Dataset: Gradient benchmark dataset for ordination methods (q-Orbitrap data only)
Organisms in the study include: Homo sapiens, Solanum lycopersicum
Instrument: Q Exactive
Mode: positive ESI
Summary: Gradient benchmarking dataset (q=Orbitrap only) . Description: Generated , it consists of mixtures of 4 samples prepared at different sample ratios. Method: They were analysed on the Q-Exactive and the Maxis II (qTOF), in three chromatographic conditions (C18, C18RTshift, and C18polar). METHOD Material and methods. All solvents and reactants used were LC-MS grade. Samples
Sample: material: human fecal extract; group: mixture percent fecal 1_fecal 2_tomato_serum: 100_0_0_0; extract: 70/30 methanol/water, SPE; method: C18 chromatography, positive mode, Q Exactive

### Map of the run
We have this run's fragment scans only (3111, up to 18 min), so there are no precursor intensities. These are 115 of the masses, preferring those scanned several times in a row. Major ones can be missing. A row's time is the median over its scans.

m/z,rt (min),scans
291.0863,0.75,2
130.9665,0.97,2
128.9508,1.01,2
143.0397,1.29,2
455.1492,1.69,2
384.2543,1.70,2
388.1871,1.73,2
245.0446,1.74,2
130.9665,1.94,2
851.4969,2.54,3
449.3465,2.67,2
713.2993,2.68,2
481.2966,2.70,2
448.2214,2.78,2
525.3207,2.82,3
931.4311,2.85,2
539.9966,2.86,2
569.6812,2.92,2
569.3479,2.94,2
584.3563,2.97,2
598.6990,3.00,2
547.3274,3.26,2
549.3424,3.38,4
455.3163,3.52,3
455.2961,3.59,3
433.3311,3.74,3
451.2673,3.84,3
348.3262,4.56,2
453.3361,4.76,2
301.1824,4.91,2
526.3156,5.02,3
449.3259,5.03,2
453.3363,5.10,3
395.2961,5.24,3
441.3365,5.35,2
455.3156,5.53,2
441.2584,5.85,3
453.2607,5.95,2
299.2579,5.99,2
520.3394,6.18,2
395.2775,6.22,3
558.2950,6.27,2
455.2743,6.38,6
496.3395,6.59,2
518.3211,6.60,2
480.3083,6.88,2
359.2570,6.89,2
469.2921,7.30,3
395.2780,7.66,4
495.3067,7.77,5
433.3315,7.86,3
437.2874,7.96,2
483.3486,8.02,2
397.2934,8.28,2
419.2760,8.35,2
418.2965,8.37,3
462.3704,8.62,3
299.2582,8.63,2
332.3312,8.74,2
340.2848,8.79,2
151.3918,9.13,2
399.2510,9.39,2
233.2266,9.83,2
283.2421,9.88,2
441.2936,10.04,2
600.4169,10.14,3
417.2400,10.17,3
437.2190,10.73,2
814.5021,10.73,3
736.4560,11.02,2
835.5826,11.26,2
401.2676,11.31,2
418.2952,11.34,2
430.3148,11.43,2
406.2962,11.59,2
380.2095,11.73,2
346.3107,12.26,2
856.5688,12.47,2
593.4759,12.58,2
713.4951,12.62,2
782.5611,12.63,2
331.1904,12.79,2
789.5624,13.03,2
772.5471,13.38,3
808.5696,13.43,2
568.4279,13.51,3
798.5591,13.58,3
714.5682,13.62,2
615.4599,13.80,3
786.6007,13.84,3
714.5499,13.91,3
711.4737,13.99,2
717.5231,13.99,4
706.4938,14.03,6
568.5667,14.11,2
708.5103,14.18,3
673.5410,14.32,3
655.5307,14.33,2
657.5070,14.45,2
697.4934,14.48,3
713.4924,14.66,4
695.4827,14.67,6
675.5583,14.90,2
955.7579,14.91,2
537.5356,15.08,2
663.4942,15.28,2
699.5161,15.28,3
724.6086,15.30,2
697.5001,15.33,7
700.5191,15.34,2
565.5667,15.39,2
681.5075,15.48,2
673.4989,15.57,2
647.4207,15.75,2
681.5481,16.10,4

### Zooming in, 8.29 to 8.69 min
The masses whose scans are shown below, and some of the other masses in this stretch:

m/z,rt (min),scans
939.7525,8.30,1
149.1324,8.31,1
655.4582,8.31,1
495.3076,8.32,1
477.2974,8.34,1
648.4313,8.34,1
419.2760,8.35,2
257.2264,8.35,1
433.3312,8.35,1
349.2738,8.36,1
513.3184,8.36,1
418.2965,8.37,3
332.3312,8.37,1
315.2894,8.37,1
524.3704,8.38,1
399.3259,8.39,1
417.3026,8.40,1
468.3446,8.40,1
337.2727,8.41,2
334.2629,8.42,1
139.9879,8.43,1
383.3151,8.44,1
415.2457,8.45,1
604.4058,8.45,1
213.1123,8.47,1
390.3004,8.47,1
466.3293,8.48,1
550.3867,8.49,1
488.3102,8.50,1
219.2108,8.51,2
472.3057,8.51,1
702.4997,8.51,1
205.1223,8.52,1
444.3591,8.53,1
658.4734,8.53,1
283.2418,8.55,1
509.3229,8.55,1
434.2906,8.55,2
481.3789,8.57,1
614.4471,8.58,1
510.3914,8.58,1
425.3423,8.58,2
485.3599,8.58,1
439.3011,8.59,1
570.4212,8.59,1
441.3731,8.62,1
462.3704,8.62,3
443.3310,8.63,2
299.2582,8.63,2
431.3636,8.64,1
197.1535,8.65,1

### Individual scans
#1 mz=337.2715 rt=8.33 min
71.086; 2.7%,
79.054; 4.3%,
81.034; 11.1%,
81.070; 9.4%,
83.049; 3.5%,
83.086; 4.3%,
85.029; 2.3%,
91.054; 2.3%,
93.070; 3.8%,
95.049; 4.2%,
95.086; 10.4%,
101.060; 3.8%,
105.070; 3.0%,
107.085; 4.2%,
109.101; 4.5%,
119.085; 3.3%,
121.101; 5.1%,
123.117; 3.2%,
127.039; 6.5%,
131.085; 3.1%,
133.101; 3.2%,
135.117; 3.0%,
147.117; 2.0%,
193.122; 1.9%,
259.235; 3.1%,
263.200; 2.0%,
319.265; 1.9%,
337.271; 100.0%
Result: Ion C19H38NaO3+, likely [M+Na]+ of C19H38O3; structure open. Class: Fatty Acyls. This ion alone may not settle the call.
Peak formulas, by exact mass: m/z 71.086 C5H11+; m/z 79.054 C6H7+; m/z 81.034 C5H5O+; m/z 81.070 C6H9+; m/z 83.049 C5H7O+; m/z 83.086 C6H11+; m/z 85.029 C4H5O2+; m/z 91.054 C7H7+; m/z 93.070 C7H9+; m/z 95.049 C6H7O+; m/z 95.086 C7H11+; m/z 101.060 C5H9O2+; m/z 105.070 C8H9+; m/z 107.085 C8H11+; m/z 109.101 C8H13+; m/z 119.085 C9H11+; m/z 147.117 C11H15+; m/z 337.271 precursor

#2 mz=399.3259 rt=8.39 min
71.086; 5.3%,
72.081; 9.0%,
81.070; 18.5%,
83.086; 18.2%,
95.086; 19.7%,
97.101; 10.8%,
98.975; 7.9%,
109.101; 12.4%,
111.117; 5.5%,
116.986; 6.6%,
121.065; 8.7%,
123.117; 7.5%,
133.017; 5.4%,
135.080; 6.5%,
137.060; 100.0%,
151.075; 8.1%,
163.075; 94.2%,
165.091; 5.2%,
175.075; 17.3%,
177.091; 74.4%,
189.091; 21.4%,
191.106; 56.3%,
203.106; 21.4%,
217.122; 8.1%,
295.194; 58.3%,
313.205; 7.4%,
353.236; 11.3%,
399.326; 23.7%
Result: Ion C27H43O2+, likely [M+H]+ of C27H42O2; structure open. Class: Prenol lipids.
Peak formulas, by exact mass: m/z 71.086 C5H11+; m/z 81.070 C6H9+; m/z 83.086 C6H11+; m/z 95.086 C7H11+; m/z 97.101 C7H13+; m/z 109.101 C8H13+; m/z 111.117 C8H15+; m/z 121.065 C8H9O+; m/z 135.080 C9H11O+; m/z 137.060 C8H9O2+; m/z 151.075 C9H11O2+; m/z 163.075 C10H11O2+; m/z 165.091 C10H13O2+; m/z 175.075 C11H11O2+; m/z 177.091 C11H13O2+; m/z 189.091 C12H13O2+; m/z 191.106 C12H15O2+; m/z 203.106 C13H15O2+; m/z 217.122 C14H17O2+; m/z 399.326 precursor

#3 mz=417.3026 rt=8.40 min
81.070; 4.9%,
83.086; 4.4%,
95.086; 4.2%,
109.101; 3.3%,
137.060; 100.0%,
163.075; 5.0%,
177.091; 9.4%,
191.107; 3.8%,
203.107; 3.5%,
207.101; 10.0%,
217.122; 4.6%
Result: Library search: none. Tentative formulas, best first: C23H45O4S+, score 0.18.

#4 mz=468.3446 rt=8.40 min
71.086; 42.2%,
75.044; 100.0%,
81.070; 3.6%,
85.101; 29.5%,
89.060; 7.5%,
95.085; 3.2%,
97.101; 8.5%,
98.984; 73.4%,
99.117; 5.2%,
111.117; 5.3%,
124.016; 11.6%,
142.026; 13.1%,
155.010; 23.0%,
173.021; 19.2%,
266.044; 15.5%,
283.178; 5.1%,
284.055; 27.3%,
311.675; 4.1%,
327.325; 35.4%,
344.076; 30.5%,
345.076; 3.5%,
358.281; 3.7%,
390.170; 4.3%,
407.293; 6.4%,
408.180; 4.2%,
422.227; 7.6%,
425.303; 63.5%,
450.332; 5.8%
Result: Probably LPE O-18:0, C23H50NO6P, as [M+H]+.
Peak formulas, by exact mass: m/z 71.086 C5H11+; m/z 75.044 C3H7O2+; m/z 85.101 C6H13+; m/z 97.101 C7H13+; m/z 98.984 H4O4P+; m/z 99.117 C7H15+; m/z 111.117 C8H15+; m/z 124.016 C2H7NO3P+; m/z 142.026 C2H9NO4P+; m/z 155.010 C3H8O5P+; m/z 173.021 C3H10O6P+; m/z 327.325 C21H43O2+; m/z 407.293 C21H44O5P+; m/z 425.303 C21H46O6P+

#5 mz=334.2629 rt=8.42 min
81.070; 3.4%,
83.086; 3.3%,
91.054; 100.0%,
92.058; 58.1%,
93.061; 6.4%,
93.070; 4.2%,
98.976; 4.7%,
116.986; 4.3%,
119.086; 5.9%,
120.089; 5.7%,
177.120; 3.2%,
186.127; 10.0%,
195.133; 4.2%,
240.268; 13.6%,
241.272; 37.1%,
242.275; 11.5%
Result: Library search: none. No confident formula. Small ions: 119.086 C9H11+, 91.054 C7H7+. Often a marker: 91.054 (benzyl or tropylium); isomers are possible.

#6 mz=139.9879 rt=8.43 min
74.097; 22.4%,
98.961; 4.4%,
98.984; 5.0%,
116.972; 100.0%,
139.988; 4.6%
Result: Reads as inorganic or metal-containing ion.

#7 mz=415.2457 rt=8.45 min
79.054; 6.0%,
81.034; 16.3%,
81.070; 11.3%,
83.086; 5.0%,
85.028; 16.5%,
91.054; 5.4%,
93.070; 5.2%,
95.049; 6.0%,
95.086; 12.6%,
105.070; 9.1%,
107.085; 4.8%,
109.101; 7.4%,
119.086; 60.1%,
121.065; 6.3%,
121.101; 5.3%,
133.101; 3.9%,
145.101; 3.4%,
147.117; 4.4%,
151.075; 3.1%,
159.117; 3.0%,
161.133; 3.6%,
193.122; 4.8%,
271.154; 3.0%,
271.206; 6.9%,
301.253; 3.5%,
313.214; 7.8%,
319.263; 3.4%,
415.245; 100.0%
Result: Ion C23H36NaO5+, likely [M+Na]+ of C23H36O5; structure open.
Peak formulas, by exact mass: m/z 79.054 C6H7+; m/z 81.034 C5H5O+; m/z 81.070 C6H9+; m/z 83.086 C6H11+; m/z 85.028 C4H5O2+; m/z 91.054 C7H7+; m/z 93.070 C7H9+; m/z 95.049 C6H7O+; m/z 95.086 C7H11+; m/z 105.070 C8H9+; m/z 107.085 C8H11+; m/z 109.101 C8H13+; m/z 119.086 C9H11+; m/z 121.065 C8H9O+; m/z 145.101 C11H13+; m/z 147.117 C11H15+; m/z 151.075 C9H11O2+; m/z 159.117 C12H15+; m/z 161.133 C12H17+; m/z 193.122 C12H17O2+; m/z 271.154 C14H23O5+; m/z 271.206 C19H27O+; m/z 301.253 C21H33O+; m/z 313.214 C19H30NaO2+; m/z 319.263 C21H35O2+; m/z 415.245 precursor
Possible structures for C23H36O5 [M+Na]+ (probability): 0.06 C=CCCCCCCCC=CC#CCCCC1(OC)CCC(CC(=O)O)OO1; 0.04 4-[(7E,9Z)-18-oxononadeca-7,9-dien-6-yl]dioxane-3,6-dione, CCCCCC(C=CC=CCCCCCCCC(C)=O)C1CC(=O)OOC1=O; 0.90 something else

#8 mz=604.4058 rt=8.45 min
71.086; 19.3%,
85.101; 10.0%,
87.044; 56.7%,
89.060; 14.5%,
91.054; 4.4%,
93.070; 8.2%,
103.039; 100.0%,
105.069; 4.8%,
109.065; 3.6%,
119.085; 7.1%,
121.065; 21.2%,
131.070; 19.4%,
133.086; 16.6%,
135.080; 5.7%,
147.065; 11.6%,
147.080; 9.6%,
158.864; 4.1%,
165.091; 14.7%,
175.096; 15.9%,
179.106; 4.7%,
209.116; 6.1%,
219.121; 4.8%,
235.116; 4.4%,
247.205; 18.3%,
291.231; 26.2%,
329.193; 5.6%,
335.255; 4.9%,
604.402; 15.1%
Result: Tentatively CCCCCCCCCc1ccc(OCCOCCOCCOCCOCCOCCOCCOCC(=O)O)cc1 or a related isomer (C31H54O10, [M+NH4]+). Class: Phenol ethers.
Peak formulas, by exact mass: m/z 71.086 C5H11+; m/z 85.101 C6H13+; m/z 87.044 C4H7O2+; m/z 89.060 C4H9O2+; m/z 91.054 C7H7+; m/z 93.070 C7H9+; m/z 103.039 C4H7O3+; m/z 105.069 C8H9+; m/z 119.085 C9H11+; m/z 121.065 C8H9O+; m/z 131.070 C6H11O3+; m/z 135.080 C9H11O+; m/z 147.065 C6H11O4+; m/z 147.080 C10H11O+; m/z 165.091 C10H13O2+; m/z 175.096 C8H15O4+; m/z 179.106 C11H15O2+; m/z 209.116 C12H17O3+; m/z 247.205 C17H27O+; m/z 291.231 C19H31O2+; m/z 604.402 precursor
Possible structures for C31H54O10 [M+NH4]+ (probability): 0.22 CCCCCCCCCc1ccc(OCCOCCOCCOCCOCCOCCOCCOCC(=O)O)cc1; 0.05 CCC(C)CCC(CC)c1ccc(OCCOCCOCCOCCOCCOCCOCCOCC(=O)O)cc1; 0.03 CCCCCCC(C)(C)c1ccc(OCCOCCOCCOCCOCCOCCOCCOCC(=O)O)cc1 (in silico); 0.70 something else

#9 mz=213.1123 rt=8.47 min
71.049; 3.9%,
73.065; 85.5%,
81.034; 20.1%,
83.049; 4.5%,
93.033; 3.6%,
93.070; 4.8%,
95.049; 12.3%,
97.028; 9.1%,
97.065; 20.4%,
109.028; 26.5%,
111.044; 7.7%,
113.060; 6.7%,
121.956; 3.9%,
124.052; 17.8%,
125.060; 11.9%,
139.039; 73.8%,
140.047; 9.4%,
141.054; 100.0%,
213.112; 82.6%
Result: Ion C11H17O4+, likely [M+H]+ of C11H16O4; structure open.
Peak formulas, by exact mass: m/z 73.065 C4H9O+; m/z 81.034 C5H5O+; m/z 83.049 C5H7O+; m/z 93.070 C7H9+; m/z 95.049 C6H7O+; m/z 97.028 C5H5O2+; m/z 97.065 C6H9O+; m/z 109.028 C6H5O2+; m/z 111.044 C6H7O2+; m/z 113.060 C6H9O2+; m/z 124.052 C7H8O2+•; m/z 125.060 C7H9O2+; m/z 139.039 C7H7O3+; m/z 141.054 C7H9O3+; m/z 213.112 precursor

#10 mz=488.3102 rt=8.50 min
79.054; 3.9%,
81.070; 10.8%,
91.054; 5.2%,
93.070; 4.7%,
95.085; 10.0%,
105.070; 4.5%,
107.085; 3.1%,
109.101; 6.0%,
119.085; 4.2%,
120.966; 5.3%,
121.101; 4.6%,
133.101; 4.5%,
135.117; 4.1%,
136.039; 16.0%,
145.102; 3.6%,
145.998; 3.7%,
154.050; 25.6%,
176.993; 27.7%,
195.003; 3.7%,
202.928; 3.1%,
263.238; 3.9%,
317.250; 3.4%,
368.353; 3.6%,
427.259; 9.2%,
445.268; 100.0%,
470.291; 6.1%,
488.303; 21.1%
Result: A weak lead: LPE O-18:1, C23H48NO6P, [M+Na]+. This ion alone may not settle the call.
Peak formulas, by exact mass: m/z 81.070 C6H9+; m/z 91.054 C7H7+; m/z 93.070 C7H9+; m/z 95.085 C7H11+; m/z 105.070 C8H9+; m/z 109.101 C8H13+; m/z 119.085 C9H11+; m/z 136.039 C7H6NO2+; m/z 154.050 C7H8NO3+; m/z 176.993 C3H7NaO5P+; m/z 427.259 C21H41NaO5P+; m/z 445.268 C21H43NaO6P+

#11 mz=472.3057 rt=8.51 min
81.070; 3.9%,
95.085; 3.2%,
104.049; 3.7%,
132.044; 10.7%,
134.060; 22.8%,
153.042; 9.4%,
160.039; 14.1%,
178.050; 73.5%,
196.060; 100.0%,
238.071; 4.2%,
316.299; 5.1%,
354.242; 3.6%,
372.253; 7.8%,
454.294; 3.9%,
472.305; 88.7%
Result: Level 4: C28H41NO5 | [M+H]+.
Peak formulas, by exact mass: m/z 132.044 C8H6NO+; m/z 134.060 C8H8NO+; m/z 160.039 C9H6NO2+; m/z 178.050 C9H8NO3+; m/z 196.060 C9H10NO4+; m/z 238.071 C11H12NO5+; m/z 316.299 C22H38N+; m/z 372.253 C23H34NO3+; m/z 472.305 precursor

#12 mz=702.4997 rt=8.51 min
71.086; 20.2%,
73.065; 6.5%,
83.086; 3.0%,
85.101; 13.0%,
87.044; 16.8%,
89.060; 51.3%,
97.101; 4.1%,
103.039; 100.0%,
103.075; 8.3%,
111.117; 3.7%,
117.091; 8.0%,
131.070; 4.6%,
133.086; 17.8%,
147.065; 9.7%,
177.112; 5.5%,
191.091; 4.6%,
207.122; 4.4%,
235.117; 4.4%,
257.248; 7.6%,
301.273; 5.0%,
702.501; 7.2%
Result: Tentatively CCCCCCCCCCCCOCCOCCOCCOCCOCCOCCOCCOCCOCCOCCOCC(=O)O or a related isomer (C34H68O13, [M+NH4]+).
Peak formulas, by exact mass: m/z 71.086 C5H11+; m/z 73.065 C4H9O+; m/z 85.101 C6H13+; m/z 87.044 C4H7O2+; m/z 89.060 C4H9O2+; m/z 97.101 C7H13+; m/z 103.039 C4H7O3+; m/z 103.075 C5H11O2+; m/z 117.091 C6H13O2+; m/z 131.070 C6H11O3+; m/z 147.065 C6H11O4+; m/z 177.112 C8H17O4+; m/z 191.091 C8H15O5+; m/z 207.122 C9H19O5+; m/z 235.117 C10H19O6+; m/z 257.248 C16H33O2+; m/z 301.273 C18H37O3+; m/z 702.501 precursor
Possible structures for C34H68O13 [M+NH4]+ (probability): 0.33 CCCCCCCCCCCCOCCOCCOCCOCCOCCOCCOCCOCCOCCOCCOCC(=O)O; 0.67 something else

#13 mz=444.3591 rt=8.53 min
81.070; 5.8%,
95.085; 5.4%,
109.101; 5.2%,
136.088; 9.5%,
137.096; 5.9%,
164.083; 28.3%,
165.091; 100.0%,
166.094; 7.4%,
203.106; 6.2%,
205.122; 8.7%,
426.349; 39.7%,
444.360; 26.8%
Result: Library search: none. Tentative formulas, best first: C27H46N3O2+, score 0.83. The first would be C27H45N3O2 as [M+H]+. If C27H46N3O2+: assigned ions: 426.349 C27H44N3O+, 205.122 C13H17O2+, 203.106 C13H15O2+, 165.091 C10H13O2+, 137.096 C9H13O+, 109.101 C8H13+, 95.085 C7H11+, 81.070 C6H9+. Losses from the precursor: H2O to 426.349.

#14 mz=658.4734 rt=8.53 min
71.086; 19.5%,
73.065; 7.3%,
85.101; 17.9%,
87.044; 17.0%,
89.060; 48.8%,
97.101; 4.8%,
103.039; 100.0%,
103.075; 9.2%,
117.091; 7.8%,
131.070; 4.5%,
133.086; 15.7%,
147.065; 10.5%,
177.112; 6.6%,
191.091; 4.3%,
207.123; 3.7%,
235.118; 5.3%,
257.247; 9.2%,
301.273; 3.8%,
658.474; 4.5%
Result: Tentatively CCCCCCCCCCCCOCCOCCOCCOCCOCCOCCOCCOCCOCCOCC(=O)O or a related isomer (C32H64O12, [M+NH4]+).
Peak formulas, by exact mass: m/z 71.086 C5H11+; m/z 73.065 C4H9O+; m/z 85.101 C6H13+; m/z 87.044 C4H7O2+; m/z 89.060 C4H9O2+; m/z 97.101 C7H13+; m/z 103.039 C4H7O3+; m/z 103.075 C5H11O2+; m/z 117.091 C6H13O2+; m/z 131.070 C6H11O3+; m/z 147.065 C6H11O4+; m/z 177.112 C8H17O4+; m/z 191.091 C8H15O5+; m/z 235.118 C10H19O6+; m/z 257.247 C16H33O2+; m/z 658.474 precursor
Possible structures for C32H64O12 [M+NH4]+ (probability): 0.36 CCCCCCCCCCCCOCCOCCOCCOCCOCCOCCOCCOCCOCCOCC(=O)O; 0.64 something else

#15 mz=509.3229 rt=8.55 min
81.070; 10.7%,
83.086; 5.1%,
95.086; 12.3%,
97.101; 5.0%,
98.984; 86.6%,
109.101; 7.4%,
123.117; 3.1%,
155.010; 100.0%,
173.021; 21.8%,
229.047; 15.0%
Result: A weak lead: LPG O-19:2, C25H49O8P, [M+H]+.
Peak formulas, by exact mass: m/z 81.070 C6H9+; m/z 83.086 C6H11+; m/z 95.086 C7H11+; m/z 97.101 C7H13+; m/z 98.984 H4O4P+; m/z 109.101 C8H13+; m/z 155.010 C3H8O5P+; m/z 173.021 C3H10O6P+; m/z 229.047 C6H14O7P+

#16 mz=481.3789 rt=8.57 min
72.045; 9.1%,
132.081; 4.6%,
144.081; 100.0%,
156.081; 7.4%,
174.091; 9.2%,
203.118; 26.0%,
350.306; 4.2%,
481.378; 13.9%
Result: Ion C31H49N2O2+, likely [M+H]+ of C31H48N2O2; structure open.
Peak formulas, by exact mass: m/z 72.045 C3H6NO+; m/z 132.081 C9H10N+; m/z 144.081 C10H10N+; m/z 156.081 C11H10N+; m/z 174.091 C11H12NO+; m/z 203.118 C12H15N2O+; m/z 350.306 C22H40NO2+; m/z 481.378 precursor

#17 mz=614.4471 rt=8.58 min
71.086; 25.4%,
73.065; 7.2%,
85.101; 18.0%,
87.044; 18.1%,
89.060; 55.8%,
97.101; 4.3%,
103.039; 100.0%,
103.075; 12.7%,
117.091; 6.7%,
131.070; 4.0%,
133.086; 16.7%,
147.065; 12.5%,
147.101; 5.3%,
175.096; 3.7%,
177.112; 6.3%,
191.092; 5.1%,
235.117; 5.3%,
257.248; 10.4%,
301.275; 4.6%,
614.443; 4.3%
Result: Tentatively CCCCCCCCCCCCOCCOCCOCCOCCOCCOCCOCCOCCOCC(=O)O or a related isomer (C30H60O11, [M+NH4]+). Class: Carboxylic acids and derivatives.
Peak formulas, by exact mass: m/z 71.086 C5H11+; m/z 73.065 C4H9O+; m/z 85.101 C6H13+; m/z 87.044 C4H7O2+; m/z 89.060 C4H9O2+; m/z 97.101 C7H13+; m/z 103.039 C4H7O3+; m/z 103.075 C5H11O2+; m/z 117.091 C6H13O2+; m/z 131.070 C6H11O3+; m/z 147.065 C6H11O4+; m/z 147.101 C7H15O3+; m/z 177.112 C8H17O4+; m/z 191.092 C8H15O5+; m/z 235.117 C10H19O6+; m/z 257.248 C16H33O2+; m/z 614.443 precursor
Possible structures for C30H60O11 [M+NH4]+ (probability): 0.39 CCCCCCCCCCCCOCCOCCOCCOCCOCCOCCOCCOCCOCC(=O)O; 0.61 something else

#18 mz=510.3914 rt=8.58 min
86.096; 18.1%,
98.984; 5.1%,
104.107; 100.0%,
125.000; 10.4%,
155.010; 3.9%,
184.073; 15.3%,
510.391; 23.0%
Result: Probably LPC O-18:0, C26H56NO6P, as [M+H]+.
Peak formulas, by exact mass: m/z 86.096 C5H12N+; m/z 98.984 H4O4P+; m/z 104.107 C5H14NO+; m/z 125.000 C2H6O4P+; m/z 184.073 C5H15NO4P+; m/z 510.391 precursor

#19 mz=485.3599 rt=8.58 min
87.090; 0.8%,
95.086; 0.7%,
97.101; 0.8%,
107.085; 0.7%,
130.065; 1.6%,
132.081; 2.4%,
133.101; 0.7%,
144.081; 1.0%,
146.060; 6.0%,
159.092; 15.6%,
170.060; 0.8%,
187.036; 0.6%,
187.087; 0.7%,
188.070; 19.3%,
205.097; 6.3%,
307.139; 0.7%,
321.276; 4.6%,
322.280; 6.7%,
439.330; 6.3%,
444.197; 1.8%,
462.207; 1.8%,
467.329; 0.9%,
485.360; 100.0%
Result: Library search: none. No confident formula. Small ions: 159.092 C10H11N2+, 144.081 C10H10N+, 132.081 C9H10N+, 130.065 C9H8N+. Often a marker: 159.092 (tryptophan immonium); isomers are possible.

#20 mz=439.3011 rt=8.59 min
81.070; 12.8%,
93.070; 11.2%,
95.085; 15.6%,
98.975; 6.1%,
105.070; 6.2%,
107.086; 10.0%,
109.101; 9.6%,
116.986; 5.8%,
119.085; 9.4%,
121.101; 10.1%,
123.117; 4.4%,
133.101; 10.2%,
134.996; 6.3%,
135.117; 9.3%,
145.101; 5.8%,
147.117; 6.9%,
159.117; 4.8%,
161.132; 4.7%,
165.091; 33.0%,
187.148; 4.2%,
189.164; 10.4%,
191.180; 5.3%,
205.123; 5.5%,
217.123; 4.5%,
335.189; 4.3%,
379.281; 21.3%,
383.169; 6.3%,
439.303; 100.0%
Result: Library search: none. Tentative formulas, best first: C20H43N2O8+, score 0.39. Small ions: 165.091 C10H13O2+, 161.132 C12H17+, 159.117 C12H15+, 147.117 C11H15+, 145.101 C11H13+, 119.085 C9H11+, 109.101 C8H13+, 107.086 C8H11+, 105.070 C8H9+, 95.085 C7H11+, 93.070 C7H9+, 81.070 C6H9+.

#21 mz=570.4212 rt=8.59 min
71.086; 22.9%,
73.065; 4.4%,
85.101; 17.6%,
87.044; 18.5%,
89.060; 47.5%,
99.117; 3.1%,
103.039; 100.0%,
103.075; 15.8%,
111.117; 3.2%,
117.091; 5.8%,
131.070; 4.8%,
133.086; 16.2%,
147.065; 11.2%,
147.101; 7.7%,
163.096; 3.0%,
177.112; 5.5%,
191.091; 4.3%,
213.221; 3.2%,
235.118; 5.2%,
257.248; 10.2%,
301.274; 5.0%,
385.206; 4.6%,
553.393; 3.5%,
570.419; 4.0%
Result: Tentatively CCCCCCCCCCCCOCCOCCOCCOCCOCCOCCOCCOCC(=O)O or a related isomer (C28H56O10, [M+NH4]+). Class: Carboxylic acids and derivatives.
Peak formulas, by exact mass: m/z 71.086 C5H11+; m/z 73.065 C4H9O+; m/z 85.101 C6H13+; m/z 87.044 C4H7O2+; m/z 89.060 C4H9O2+; m/z 103.039 C4H7O3+; m/z 103.075 C5H11O2+; m/z 117.091 C6H13O2+; m/z 131.070 C6H11O3+; m/z 147.065 C6H11O4+; m/z 147.101 C7H15O3+; m/z 177.112 C8H17O4+; m/z 191.091 C8H15O5+; m/z 235.118 C10H19O6+; m/z 257.248 C16H33O2+; m/z 301.274 C18H37O3+; m/z 385.206 C16H33O10+; m/z 570.419 precursor
Possible structures for C28H56O10 [M+NH4]+ (probability): 0.34 CCCCCCCCCCCCOCCOCCOCCOCCOCCOCCOCCOCC(=O)O; 0.66 something else

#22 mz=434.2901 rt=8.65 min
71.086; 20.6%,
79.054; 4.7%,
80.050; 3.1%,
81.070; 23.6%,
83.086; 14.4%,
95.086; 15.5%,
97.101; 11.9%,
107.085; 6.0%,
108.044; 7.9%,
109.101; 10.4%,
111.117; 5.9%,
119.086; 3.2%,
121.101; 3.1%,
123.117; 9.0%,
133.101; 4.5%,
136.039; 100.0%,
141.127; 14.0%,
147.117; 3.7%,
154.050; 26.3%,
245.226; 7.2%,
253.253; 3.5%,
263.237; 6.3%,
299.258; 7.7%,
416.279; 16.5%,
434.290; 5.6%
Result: Ion formula C25H40NO5+; adduct and structure open.
Peak formulas, by exact mass: m/z 71.086 C5H11+; m/z 79.054 C6H7+; m/z 81.070 C6H9+; m/z 83.086 C6H11+; m/z 95.086 C7H11+; m/z 97.101 C7H13+; m/z 107.085 C8H11+; m/z 108.044 C6H6NO+; m/z 109.101 C8H13+; m/z 111.117 C8H15+; m/z 136.039 C7H6NO2+; m/z 141.127 C9H17O+; m/z 154.050 C7H8NO3+; m/z 245.226 C18H29+; m/z 263.237 C18H31O+; m/z 299.258 C18H35O3+; m/z 416.279 C25H38NO4+; m/z 434.290 precursor

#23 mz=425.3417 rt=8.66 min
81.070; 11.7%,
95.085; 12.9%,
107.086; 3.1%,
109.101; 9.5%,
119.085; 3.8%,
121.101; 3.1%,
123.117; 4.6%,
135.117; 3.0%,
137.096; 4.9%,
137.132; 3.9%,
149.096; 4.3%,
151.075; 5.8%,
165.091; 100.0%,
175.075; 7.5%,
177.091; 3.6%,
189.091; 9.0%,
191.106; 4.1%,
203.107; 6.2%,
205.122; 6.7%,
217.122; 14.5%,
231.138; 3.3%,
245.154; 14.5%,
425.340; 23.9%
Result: Tentatively alpha-Tocotrienol, CC(C)=CCCC(C)=CCCC(C)=CCCC1(C)CCc2c(C)c(O)c(C)c(C)c2O1 or a related isomer (C29H44O2, [M+H]+). Class: Prenol lipids.
Peak formulas, by exact mass: m/z 81.070 C6H9+; m/z 95.085 C7H11+; m/z 109.101 C8H13+; m/z 137.096 C9H13O+; m/z 149.096 C10H13O+; m/z 151.075 C9H11O2+; m/z 165.091 C10H13O2+; m/z 175.075 C11H11O2+; m/z 189.091 C12H13O2+; m/z 191.106 C12H15O2+; m/z 203.107 C13H15O2+; m/z 205.122 C13H17O2+; m/z 217.122 C14H17O2+; m/z 245.154 C16H21O2+; m/z 425.340 precursor
Possible structures for C29H44O2 [M+H]+ (probability): 0.35 alpha-Tocotrienol, CC(C)=CCCC(C)=CCCC(C)=CCCC1(C)CCc2c(C)c(O)c(C)c(C)c2O1; 0.07 C=CC(=C(C)CCC=C(C)CCCC(C)C)C1(C)CCc2c(C)c(O)c(C)c(C)c2O1; 0.58 something else

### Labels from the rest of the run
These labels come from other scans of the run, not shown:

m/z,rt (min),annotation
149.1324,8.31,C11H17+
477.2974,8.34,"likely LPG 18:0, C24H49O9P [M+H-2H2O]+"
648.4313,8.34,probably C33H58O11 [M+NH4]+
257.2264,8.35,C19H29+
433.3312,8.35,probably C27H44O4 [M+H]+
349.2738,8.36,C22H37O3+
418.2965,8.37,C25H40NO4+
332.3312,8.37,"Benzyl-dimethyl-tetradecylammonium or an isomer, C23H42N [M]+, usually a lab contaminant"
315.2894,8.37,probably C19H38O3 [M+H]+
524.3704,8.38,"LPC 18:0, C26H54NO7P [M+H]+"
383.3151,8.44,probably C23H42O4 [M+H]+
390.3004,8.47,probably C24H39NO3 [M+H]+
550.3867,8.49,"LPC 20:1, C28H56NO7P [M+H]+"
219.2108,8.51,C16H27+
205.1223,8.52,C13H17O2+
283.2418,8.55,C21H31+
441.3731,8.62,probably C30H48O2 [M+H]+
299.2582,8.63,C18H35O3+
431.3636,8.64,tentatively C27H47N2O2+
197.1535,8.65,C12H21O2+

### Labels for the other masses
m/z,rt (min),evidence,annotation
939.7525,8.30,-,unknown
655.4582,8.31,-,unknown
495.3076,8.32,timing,probably [M+H-H2O]+ of the molecule that gives 477.2974 (likely LPG 18:0)
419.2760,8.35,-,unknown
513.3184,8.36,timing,probably [M+H]+ of the molecule that gives 477.2974 (likely LPG 18:0)
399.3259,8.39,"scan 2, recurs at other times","probably C27H42O2 [M+H]+ (perhaps background, or a peak's tail)"
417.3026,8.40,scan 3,unknown
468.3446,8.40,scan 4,"likely LPE O-18:0, C23H50NO6P [M+H]+"
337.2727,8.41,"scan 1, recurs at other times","probably C19H38O3 [M+Na]+ (perhaps background, or a peak's tail)"
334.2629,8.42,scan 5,unknown
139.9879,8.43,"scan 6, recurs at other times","probably an inorganic or metal-containing ion (perhaps background, or a peak's tail)"
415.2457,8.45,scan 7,probably C23H36O5 [M+Na]+
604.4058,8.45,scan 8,"tentatively CCCCCCCCCc1ccc(OCCOCCOCCOCCOCCOCCOCCOCC(=O)O)cc1 or an isomer, C31H54O10 [M+NH4]+, usually a lab contaminant"
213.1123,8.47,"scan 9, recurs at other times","probably C11H16O4 [M+H]+ (perhaps background, or a peak's tail)"
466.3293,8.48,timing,probably [M+H]+ of the molecule that gives 488.3102 (tentatively LPE O-18:1)
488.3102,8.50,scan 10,"tentatively LPE O-18:1, C23H48NO6P [M+Na]+"
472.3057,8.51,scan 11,probably C28H41NO5 [M+H]+
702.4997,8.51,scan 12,"tentatively CCCCCCCCCCCCOCCOCCOCCOCCOCCOCCOCCOCCOCCOCCOCC(=O)O or an isomer, C34H68O13 [M+NH4]+, usually a lab contaminant"
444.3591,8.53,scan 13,unknown
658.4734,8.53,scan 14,"tentatively CCCCCCCCCCCCOCCOCCOCCOCCOCCOCCOCCOCCOCCOCC(=O)O or an isomer, C32H64O12 [M+NH4]+, usually a lab contaminant"
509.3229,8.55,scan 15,"tentatively LPG O-19:2, C25H49O8P [M+H]+"
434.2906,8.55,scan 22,C25H40NO5+
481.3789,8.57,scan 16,probably C31H48N2O2 [M+H]+
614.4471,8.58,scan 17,"tentatively CCCCCCCCCCCCOCCOCCOCCOCCOCCOCCOCCOCCOCC(=O)O or an isomer, C30H60O11 [M+NH4]+, usually a lab contaminant"
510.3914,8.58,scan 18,"likely LPC O-18:0, C26H56NO6P [M+H]+"
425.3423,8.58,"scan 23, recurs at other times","tentatively alpha-Tocotrienol or an isomer, C29H44O2 [M+H]+ (perhaps background, or a peak's tail)"
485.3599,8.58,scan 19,unknown
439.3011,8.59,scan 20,unknown
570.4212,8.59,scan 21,"tentatively CCCCCCCCCCCCOCCOCCOCCOCCOCCOCCOCCOCC(=O)O or an isomer, C28H56O10 [M+NH4]+, usually a lab contaminant"
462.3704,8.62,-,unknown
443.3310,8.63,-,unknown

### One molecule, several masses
- At 8.34 min, 3 masses probably come from one molecule, likely LPG 18:0 (C24H49O9P): 477.2974 [M+H-2H2O]+, 513.3184 [M+H]+ and 495.3076 [M+H-H2O]+.
- At 8.50 min, 2 masses probably come from one molecule, tentatively LPE O-18:1 (C23H48NO6P): 488.3102 [M+Na]+ and 466.3293 [M+H]+.